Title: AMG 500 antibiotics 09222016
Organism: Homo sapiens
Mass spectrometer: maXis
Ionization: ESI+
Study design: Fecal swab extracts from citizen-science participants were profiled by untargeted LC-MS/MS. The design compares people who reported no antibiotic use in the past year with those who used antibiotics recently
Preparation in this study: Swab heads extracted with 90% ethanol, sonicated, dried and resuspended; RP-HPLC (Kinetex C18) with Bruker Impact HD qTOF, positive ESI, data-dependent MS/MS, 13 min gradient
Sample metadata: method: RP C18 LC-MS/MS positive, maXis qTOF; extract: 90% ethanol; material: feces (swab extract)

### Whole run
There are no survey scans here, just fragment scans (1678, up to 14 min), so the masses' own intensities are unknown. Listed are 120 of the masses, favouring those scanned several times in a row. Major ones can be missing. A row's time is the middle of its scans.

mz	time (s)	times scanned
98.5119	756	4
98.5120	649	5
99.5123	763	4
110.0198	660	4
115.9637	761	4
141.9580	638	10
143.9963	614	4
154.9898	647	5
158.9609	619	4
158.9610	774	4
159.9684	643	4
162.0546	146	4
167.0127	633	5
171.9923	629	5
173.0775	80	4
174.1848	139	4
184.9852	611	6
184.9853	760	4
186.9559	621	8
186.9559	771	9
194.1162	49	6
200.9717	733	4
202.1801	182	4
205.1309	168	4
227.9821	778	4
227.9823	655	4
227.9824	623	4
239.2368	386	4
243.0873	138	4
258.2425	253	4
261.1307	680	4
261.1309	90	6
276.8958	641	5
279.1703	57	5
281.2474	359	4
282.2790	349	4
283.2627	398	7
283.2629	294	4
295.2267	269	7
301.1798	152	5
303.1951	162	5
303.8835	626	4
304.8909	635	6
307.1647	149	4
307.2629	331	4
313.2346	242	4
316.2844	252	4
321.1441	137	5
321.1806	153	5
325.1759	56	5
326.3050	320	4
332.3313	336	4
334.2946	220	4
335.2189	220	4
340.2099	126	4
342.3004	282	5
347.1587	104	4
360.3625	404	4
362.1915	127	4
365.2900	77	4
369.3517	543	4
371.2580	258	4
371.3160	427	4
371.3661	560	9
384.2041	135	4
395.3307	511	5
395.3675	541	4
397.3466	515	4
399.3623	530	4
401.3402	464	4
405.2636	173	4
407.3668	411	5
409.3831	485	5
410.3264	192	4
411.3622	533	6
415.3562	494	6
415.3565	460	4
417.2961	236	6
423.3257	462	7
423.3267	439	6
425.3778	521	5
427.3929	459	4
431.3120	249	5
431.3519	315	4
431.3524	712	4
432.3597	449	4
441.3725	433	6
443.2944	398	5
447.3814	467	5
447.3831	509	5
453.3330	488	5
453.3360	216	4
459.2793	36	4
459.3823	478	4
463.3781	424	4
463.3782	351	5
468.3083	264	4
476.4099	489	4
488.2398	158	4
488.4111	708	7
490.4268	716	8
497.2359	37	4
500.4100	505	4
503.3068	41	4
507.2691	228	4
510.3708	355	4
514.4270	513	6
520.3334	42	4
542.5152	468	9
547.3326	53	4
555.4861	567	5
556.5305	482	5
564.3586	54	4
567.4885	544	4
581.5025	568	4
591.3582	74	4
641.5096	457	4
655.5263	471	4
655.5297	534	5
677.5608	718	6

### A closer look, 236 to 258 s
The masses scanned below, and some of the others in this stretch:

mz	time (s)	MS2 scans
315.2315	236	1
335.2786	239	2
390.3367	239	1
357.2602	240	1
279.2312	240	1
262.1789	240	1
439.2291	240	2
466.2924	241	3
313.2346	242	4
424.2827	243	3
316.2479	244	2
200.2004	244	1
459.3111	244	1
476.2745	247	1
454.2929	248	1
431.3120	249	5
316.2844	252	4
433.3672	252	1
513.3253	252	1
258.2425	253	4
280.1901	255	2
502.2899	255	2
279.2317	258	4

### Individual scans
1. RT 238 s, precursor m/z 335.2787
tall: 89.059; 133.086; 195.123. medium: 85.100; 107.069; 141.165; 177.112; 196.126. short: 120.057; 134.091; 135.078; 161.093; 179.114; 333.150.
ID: Ion C18H39O5+, likely [M+H]+ of C18H38O5; structure open. This scan alone may not settle the call. Confidence 0.74.
Candidates for C18H38O5 [M+H]+, with the chance of each: 2-[2-[2-(2-decoxyethoxy)ethoxy]ethoxy]ethanol, CCCCCCCCCCOCCOCCOCCOCCO: 25% | 2-[2-[2-(2-decan-4-yloxyethoxy)ethoxy]ethoxy]ethanol, CCCCCCC(CCC)OCCOCCOCCOCCO: 6% | 2-[2-[2-[2-(3-methylnonoxy)ethoxy]ethoxy]ethoxy]ethanol, CCCCCCC(C)CCOCCOCCOCCOCCO: 4% | 2-[2-[2-[2-(2-methylnonoxy)ethoxy]ethoxy]ethoxy]ethanol, CCCCCCCC(C)COCCOCCOCCOCCO: 3% | 2-[2-[2-[2-(2-ethyloctoxy)ethoxy]ethoxy]ethoxy]ethanol, CCCCCCC(CC)COCCOCCOCCOCCO: 3% | none of these: 59%
Assigned peaks: 195.123 C8H19O5+ loss of C10H20 | 85.100 C6H13+

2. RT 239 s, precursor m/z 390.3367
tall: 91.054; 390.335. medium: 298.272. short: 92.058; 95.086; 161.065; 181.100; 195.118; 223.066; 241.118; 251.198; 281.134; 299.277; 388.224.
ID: Ion C25H44NO2+, likely [M+H]+ of C25H43NO2; structure open. Confidence 0.77.
Assigned peaks: 390.335 C25H44NO2+ (precursor) | 298.272 C18H36NO2+ loss of C7H8 | 181.100 C14H13+ | 95.086 C7H11+ | 91.054 C7H7+

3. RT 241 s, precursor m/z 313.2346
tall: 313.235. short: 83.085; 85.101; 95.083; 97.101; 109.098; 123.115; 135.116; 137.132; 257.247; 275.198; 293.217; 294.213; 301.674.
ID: Tentative composition C16H34NaO4+. This ion alone may not settle the call.

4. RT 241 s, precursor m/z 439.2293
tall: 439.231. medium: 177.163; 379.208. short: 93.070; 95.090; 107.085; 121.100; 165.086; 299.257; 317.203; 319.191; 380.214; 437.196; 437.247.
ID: Tentative composition C21H36NaO8+. Confidence 0.83.
Assigned peaks: 439.231 C21H36NaO8+ (precursor) | 379.208 C19H32NaO6+ loss of C2H4O2 | 299.257 C18H35O3+ loss of C3HNaO5 | 177.163 C13H21+ | 121.100 C9H13+ | 107.085 C8H11+ | 93.070 C7H9+

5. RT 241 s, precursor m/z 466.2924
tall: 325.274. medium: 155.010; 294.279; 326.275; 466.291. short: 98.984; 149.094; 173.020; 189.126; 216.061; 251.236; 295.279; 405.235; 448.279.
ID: lysophosphatidylethanolamine; LPE 17:1; C22H44NO7P; [M+H]+.
Assigned peaks: 466.291 C22H45NO7P+ (precursor) | 325.274 C20H37O3+ loss of C2H8NO4P | 294.279 C19H36NO+ loss of C3H9O6P | 216.061 C5H15NO6P+ | 155.010 C3H8O5P+ | 98.984 H4O4P+

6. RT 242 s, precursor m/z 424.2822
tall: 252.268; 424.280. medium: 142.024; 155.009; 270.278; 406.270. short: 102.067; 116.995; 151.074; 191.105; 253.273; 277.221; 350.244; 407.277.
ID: Ion C20H43NO6P+, likely [M+H]+ of C20H42NO6P; structure open. Confidence 0.85. Class: Glycerophospholipids.
Assigned peaks: 424.280 C20H43NO6P+ (precursor) | 406.270 C20H41NO5P+ loss of H2O | 350.244 C17H37NO4P+ loss of C3H6O2 | 270.278 C17H36NO+ loss of C3H7O5P | 252.268 C17H34N+ loss of C3H9O6P | 191.105 C12H15O2+ | 151.074 C9H11O2+

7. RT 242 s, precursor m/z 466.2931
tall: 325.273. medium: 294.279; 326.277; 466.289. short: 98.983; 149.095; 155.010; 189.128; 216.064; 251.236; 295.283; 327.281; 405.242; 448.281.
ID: Level 3: LPE 17:1 | C22H44NO7P | [M+H]+.
Assigned peaks: 466.289 C22H45NO7P+ (precursor) | 448.281 C22H43NO6P+ loss of H2O | 325.273 C20H37O3+ loss of C2H8NO4P | 294.279 C19H36NO+ loss of C3H9O6P | 189.128 C13H17O+ | 155.010 C3H8O5P+ | 149.095 C10H13O+

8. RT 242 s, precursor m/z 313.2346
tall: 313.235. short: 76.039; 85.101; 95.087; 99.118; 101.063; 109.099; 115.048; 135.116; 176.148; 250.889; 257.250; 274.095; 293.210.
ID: The ion is C16H34NaO4+. This ion alone may not settle the call.

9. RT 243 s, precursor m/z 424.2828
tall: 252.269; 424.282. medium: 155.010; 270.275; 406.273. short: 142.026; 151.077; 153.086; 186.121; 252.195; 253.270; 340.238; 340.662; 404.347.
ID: Tentative composition C20H43NO6P+.

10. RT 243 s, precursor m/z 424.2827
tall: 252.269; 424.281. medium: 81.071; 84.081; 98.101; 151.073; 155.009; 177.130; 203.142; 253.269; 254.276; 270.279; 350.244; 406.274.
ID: Tentative composition C20H43NO6P+. This scan alone may not settle the call.

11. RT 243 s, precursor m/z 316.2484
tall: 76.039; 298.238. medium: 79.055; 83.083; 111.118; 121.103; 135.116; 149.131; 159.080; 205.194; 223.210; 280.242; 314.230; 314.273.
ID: The ion is C17H34NO4+. Confidence 1.00. Class: Carboxylic acids and derivatives.
Assigned peaks: 298.238 C17H32NO3+ loss of H2O | 205.194 C15H25+ | 159.080 C11H11O+ | 135.116 C10H15+ | 76.039 C2H6NO2+

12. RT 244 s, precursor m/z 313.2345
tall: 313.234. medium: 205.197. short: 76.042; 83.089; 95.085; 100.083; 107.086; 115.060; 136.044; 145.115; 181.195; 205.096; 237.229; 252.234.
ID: The ion is C16H34NaO4+. This ion alone may not settle the call.

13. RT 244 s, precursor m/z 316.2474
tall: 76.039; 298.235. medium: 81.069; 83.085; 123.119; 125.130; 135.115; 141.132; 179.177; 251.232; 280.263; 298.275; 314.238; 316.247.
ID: The ion is C17H34NO4+.

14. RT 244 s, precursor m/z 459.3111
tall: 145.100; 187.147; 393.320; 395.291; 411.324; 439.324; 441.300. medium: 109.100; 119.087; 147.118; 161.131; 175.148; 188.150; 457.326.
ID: The ion is C28H43O5+.

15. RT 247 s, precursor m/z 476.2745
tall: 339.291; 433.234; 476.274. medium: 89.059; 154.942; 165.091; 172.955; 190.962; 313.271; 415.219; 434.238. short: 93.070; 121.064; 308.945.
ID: The ion is C21H44NNaO7P+.

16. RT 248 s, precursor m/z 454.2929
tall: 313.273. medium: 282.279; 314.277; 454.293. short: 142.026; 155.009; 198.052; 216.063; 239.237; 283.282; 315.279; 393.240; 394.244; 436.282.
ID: LPE 16:0, C21H44NO7P, [M+H]+; lysophosphatidylethanolamine by its class-specific fragments.
Assigned peaks: 454.293 C21H45NO7P+ (precursor) | 436.282 C21H43NO6P+ loss of H2O | 393.240 C19H38O6P+ loss of C2H7NO | 313.273 C19H37O3+ loss of C2H8NO4P | 282.279 C18H36NO+ loss of C3H9O6P | 216.063 C5H15NO6P+

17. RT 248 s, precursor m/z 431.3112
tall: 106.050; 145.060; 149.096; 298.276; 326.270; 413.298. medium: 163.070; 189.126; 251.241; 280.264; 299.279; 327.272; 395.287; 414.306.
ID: Ion C22H43N2O6+, likely [M+H]+ of C22H42N2O6; structure open. Confidence 0.96. Class: Carboxylic acids and derivatives.
Candidates for C22H42N2O6 [M+H]+, with the chance of each: N-3-hydroxy-13-methyl-hexadecanoyl glycyl-serine, CC(C)CCCCCCCCCCCC(O)CC(=O)NCC(=O)NC(CO)C(=O)O: 46% | CCCCCCCCCCCCCCC(O)CC(=O)NCC(=O)NC(CO)C(=O)O (in silico): 4% | none of these: 50%
Assigned peaks: 413.298 C22H41N2O5+ loss of H2O | 280.264 C18H34NO+ loss of C4H9NO5 | 189.126 C13H17O+ | 163.070 C5H11N2O4+ | 149.096 C10H13O+ | 145.060 C5H9N2O3+ | 106.050 C3H8NO3+

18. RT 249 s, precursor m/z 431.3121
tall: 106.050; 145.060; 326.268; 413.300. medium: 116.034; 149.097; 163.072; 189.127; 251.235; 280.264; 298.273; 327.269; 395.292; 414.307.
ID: Ion C22H43N2O6+, likely [M+H]+ of C22H42N2O6; structure open. Confidence 0.98. Class: Carboxylic acids and derivatives.
Candidates for C22H42N2O6 [M+H]+, with the chance of each: N-3-hydroxy-13-methyl-hexadecanoyl glycyl-serine, CC(C)CCCCCCCCCCCC(O)CC(=O)NCC(=O)NC(CO)C(=O)O: 46% | CCCCCCCCCCCCCCC(O)CC(=O)NCC(=O)NC(CO)C(=O)O (in silico): 4% | none of these: 50%
Assigned peaks: 413.300 C22H41N2O5+ loss of H2O | 326.268 C19H36NO3+ loss of C3H7NO3 | 298.273 C18H36NO2+ loss of C4H7NO4 | 251.235 C17H31O+ loss of C5H12N2O5 | 189.127 C13H17O+ | 145.060 C5H9N2O3+ | 116.034 C4H6NO3+ | 106.050 C3H8NO3+

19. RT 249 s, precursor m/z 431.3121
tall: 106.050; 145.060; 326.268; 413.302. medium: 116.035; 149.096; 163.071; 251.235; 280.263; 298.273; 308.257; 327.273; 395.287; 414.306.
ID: Ion C22H43N2O6+, likely [M+H]+ of C22H42N2O6; structure open. Confidence 0.98. Class: Carboxylic acids and derivatives.
Candidates for C22H42N2O6 [M+H]+, with the chance of each: N-3-hydroxy-13-methyl-hexadecanoyl glycyl-serine, CC(C)CCCCCCCCCCCC(O)CC(=O)NCC(=O)NC(CO)C(=O)O: 46% | CCCCCCCCCCCCCCC(O)CC(=O)NCC(=O)NC(CO)C(=O)O (in silico): 4% | none of these: 50%
Assigned peaks: 395.287 C22H39N2O4+ loss of 2 H2O | 326.268 C19H36NO3+ loss of C3H7NO3 | 308.257 C19H34NO2+ loss of C3H9NO4 | 298.273 C18H36NO2+ loss of C4H7NO4 | 280.263 C18H34NO+ loss of C4H9NO5 | 163.071 C5H11N2O4+ | 149.096 C10H13O+ | 145.060 C5H9N2O3+ | 106.050 C3H8NO3+

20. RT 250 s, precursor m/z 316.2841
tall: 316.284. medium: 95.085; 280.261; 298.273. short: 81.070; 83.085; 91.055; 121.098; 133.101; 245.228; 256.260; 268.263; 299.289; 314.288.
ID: The ion is C18H38NO3+. Confidence 0.98.
Assigned peaks: 316.284 C18H38NO3+ (precursor) | 298.273 C18H36NO2+ loss of H2O | 280.261 C18H34NO+ loss of 2 H2O | 268.263 C17H34NO+ loss of CH4O2 | 133.101 C10H13+ | 95.085 C7H11+ | 83.085 C6H11+ | 81.070 C6H9+

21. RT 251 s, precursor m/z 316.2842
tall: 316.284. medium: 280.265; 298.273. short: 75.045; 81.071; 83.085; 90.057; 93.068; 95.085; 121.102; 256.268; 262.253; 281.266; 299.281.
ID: Ion C18H38NO3+, likely [M+H]+ of C18H37NO3; structure open. Confidence 0.73.
Assigned peaks: 298.273 C18H36NO2+ loss of H2O | 262.253 C18H32N+ loss of 3 H2O | 95.085 C7H11+ | 83.085 C6H11+

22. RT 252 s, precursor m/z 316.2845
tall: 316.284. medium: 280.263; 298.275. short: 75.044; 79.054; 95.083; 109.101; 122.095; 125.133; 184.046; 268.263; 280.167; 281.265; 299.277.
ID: Ion C18H38NO3+, likely [M+H]+ of C18H37NO3; structure open.

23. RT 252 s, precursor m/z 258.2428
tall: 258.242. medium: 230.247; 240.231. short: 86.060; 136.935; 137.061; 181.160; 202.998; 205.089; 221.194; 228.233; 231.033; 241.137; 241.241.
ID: Tentative composition C15H32NO2+. This scan alone may not settle the call. Confidence 0.75.
Assigned peaks: 258.242 C15H32NO2+ (precursor) | 240.231 C15H30NO+ loss of H2O | 230.247 C14H32NO+ loss of CO | 86.060 C4H8NO+ loss of C11H24O

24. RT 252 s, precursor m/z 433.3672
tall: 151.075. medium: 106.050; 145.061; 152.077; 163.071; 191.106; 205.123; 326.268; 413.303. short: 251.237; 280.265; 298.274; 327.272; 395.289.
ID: Ion C28H49O3+, likely [M+H]+ of C28H48O3; structure open. Confidence 0.75. Class: Prenol lipids.
Assigned peaks: 251.237 C17H31O+ loss of C11H18O2 | 191.106 C12H15O2+ | 151.075 C9H11O2+

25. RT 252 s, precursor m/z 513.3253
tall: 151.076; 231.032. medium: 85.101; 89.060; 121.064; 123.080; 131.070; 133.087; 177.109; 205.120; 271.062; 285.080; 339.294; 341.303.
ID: By mass alone: 151.076 C9H11O2+, 131.070 C6H11O3+, 123.080 C8H11O+, 89.060 C4H9O2+, 85.101 C6H13+. Often a marker: 89.060 (polyethylene glycol unit); isomers are possible.

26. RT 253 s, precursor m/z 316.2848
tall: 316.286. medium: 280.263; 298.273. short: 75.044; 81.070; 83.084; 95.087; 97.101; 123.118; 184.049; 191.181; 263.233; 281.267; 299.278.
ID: Losses from the precursor: H2O to 298.273, 2 H2O to 280.263. Ranked ion formulas (unconfirmed): C18H38NO3+ 0.94. If right, neutral C18H37NO3, [M+H]+. Assuming C18H38NO3+: assigned ions: 298.273 C18H36NO2+, 280.263 C18H34NO+, 97.101 C7H13+, 83.084 C6H11+, 81.070 C6H9+, 75.044 C3H7O2+.

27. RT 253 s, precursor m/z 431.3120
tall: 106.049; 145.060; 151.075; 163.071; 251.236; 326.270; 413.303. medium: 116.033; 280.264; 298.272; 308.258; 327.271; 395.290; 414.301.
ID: Ion C22H43N2O6+, likely [M+H]+ of C22H42N2O6; structure open. Confidence 0.97. Class: Carboxylic acids and derivatives.
Candidates for C22H42N2O6 [M+H]+, with the chance of each: N-3-hydroxy-13-methyl-hexadecanoyl glycyl-serine, CC(C)CCCCCCCCCCCC(O)CC(=O)NCC(=O)NC(CO)C(=O)O: 46% | CCCCCCCCCCCCCCC(O)CC(=O)NCC(=O)NC(CO)C(=O)O (in silico): 4% | none of these: 50%
Assigned peaks: 395.290 C22H39N2O4+ loss of 2 H2O | 308.258 C19H34NO2+ loss of C3H9NO4 | 298.272 C18H36NO2+ loss of C4H7NO4 | 251.236 C17H31O+ loss of C5H12N2O5 | 163.071 C5H11N2O4+ | 151.075 C9H11O2+ | 145.060 C5H9N2O3+ | 116.033 C4H6NO3+ | 106.049 C3H8NO3+

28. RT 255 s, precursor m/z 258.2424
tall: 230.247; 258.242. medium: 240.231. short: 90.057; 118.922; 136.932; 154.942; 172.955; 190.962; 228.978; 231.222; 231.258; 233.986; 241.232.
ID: Tentative composition C15H32NO2+. This scan alone may not settle the call. Confidence 0.75.
Assigned peaks: 258.242 C15H32NO2+ (precursor) | 240.231 C15H30NO+ loss of H2O | 230.247 C14H32NO+ loss of CO

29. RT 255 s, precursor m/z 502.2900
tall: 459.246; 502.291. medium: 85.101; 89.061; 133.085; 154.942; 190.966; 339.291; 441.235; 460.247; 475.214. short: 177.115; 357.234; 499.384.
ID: A weak lead: LPE 18:1, C23H46NO7P, [M+Na]+. Confidence 0.67.
Assigned peaks: 502.291 C23H46NNaO7P+ (precursor) | 459.246 C21H41NaO7P+ loss of C2H5N | 441.235 C21H39NaO6P+ loss of C2H7NO | 133.085 C6H13O3+ | 85.101 C6H13+

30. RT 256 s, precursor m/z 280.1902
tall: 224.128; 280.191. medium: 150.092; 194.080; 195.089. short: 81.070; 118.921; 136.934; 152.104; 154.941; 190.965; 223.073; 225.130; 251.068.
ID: Ion C16H26NO3+, likely [M+H]+ of C16H25NO3; structure open. Confidence 0.95.
Candidates for C16H25NO3 [M+H]+, with the chance of each: Axomadol, COc1cccc(C2(O)CC(O)CCC2CN(C)C)c1: 32% | none of these: 68%
Assigned peaks: 280.191 C16H26NO3+ (precursor) | 224.128 C12H18NO3+ loss of C4H8 | 195.089 C10H13NO3+• | 194.080 C10H12NO3+ loss of C6H14 | 150.092 C9H12NO+ loss of C7H14O2 | 81.070 C6H9+ loss of C10H17NO3

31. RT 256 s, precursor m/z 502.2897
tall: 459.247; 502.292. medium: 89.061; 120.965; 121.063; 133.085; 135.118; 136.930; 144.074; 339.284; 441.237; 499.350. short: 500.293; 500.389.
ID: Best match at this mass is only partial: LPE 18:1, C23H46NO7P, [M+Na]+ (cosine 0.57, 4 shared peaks).

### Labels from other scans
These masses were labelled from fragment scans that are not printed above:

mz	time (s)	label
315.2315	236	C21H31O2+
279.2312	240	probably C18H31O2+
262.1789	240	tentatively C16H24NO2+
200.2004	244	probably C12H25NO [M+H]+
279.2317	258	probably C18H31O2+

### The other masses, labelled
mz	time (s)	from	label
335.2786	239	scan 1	probably C18H38O5 [M+H]+
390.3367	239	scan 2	probably C25H43NO2 [M+H]+
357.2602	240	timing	probably [M+Na]+ of the molecule that gives 335.2786 (C18H38O5)
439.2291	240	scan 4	tentatively C21H36NaO8+
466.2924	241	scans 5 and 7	LPE 17:1, C22H44NO7P [M+H]+
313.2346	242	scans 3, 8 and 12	tentatively C16H34NaO4+
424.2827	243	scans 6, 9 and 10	probably C20H42NO6P [M+H]+
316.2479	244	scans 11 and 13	C17H34NO4+
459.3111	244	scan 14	probably C28H43O5+
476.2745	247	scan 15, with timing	probably [M+Na]+ of the molecule that gives 454.2929 (LPE 16:0)
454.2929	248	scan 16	LPE 16:0, C21H44NO7P [M+H]+
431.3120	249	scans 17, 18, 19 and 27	probably C22H42N2O6 [M+H]+
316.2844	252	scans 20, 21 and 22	probably C18H37NO3 [M+H]+
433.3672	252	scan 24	probably C28H48O3 [M+H]+
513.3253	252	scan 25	not assigned
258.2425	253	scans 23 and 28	tentatively C15H32NO2+
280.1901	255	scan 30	probably C16H25NO3 [M+H]+
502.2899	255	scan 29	tentatively LPE 18:1, C23H46NO7P [M+Na]+

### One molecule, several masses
- At 239 s, 2 masses probably come from one molecule, C18H38O5: 335.2786 [M+H]+ and 357.2602 [M+Na]+.
- At 248 s, 2 masses probably come from one molecule, LPE 16:0 (C21H44NO7P): 454.2929 [M+H]+ and 476.2745 [M+Na]+.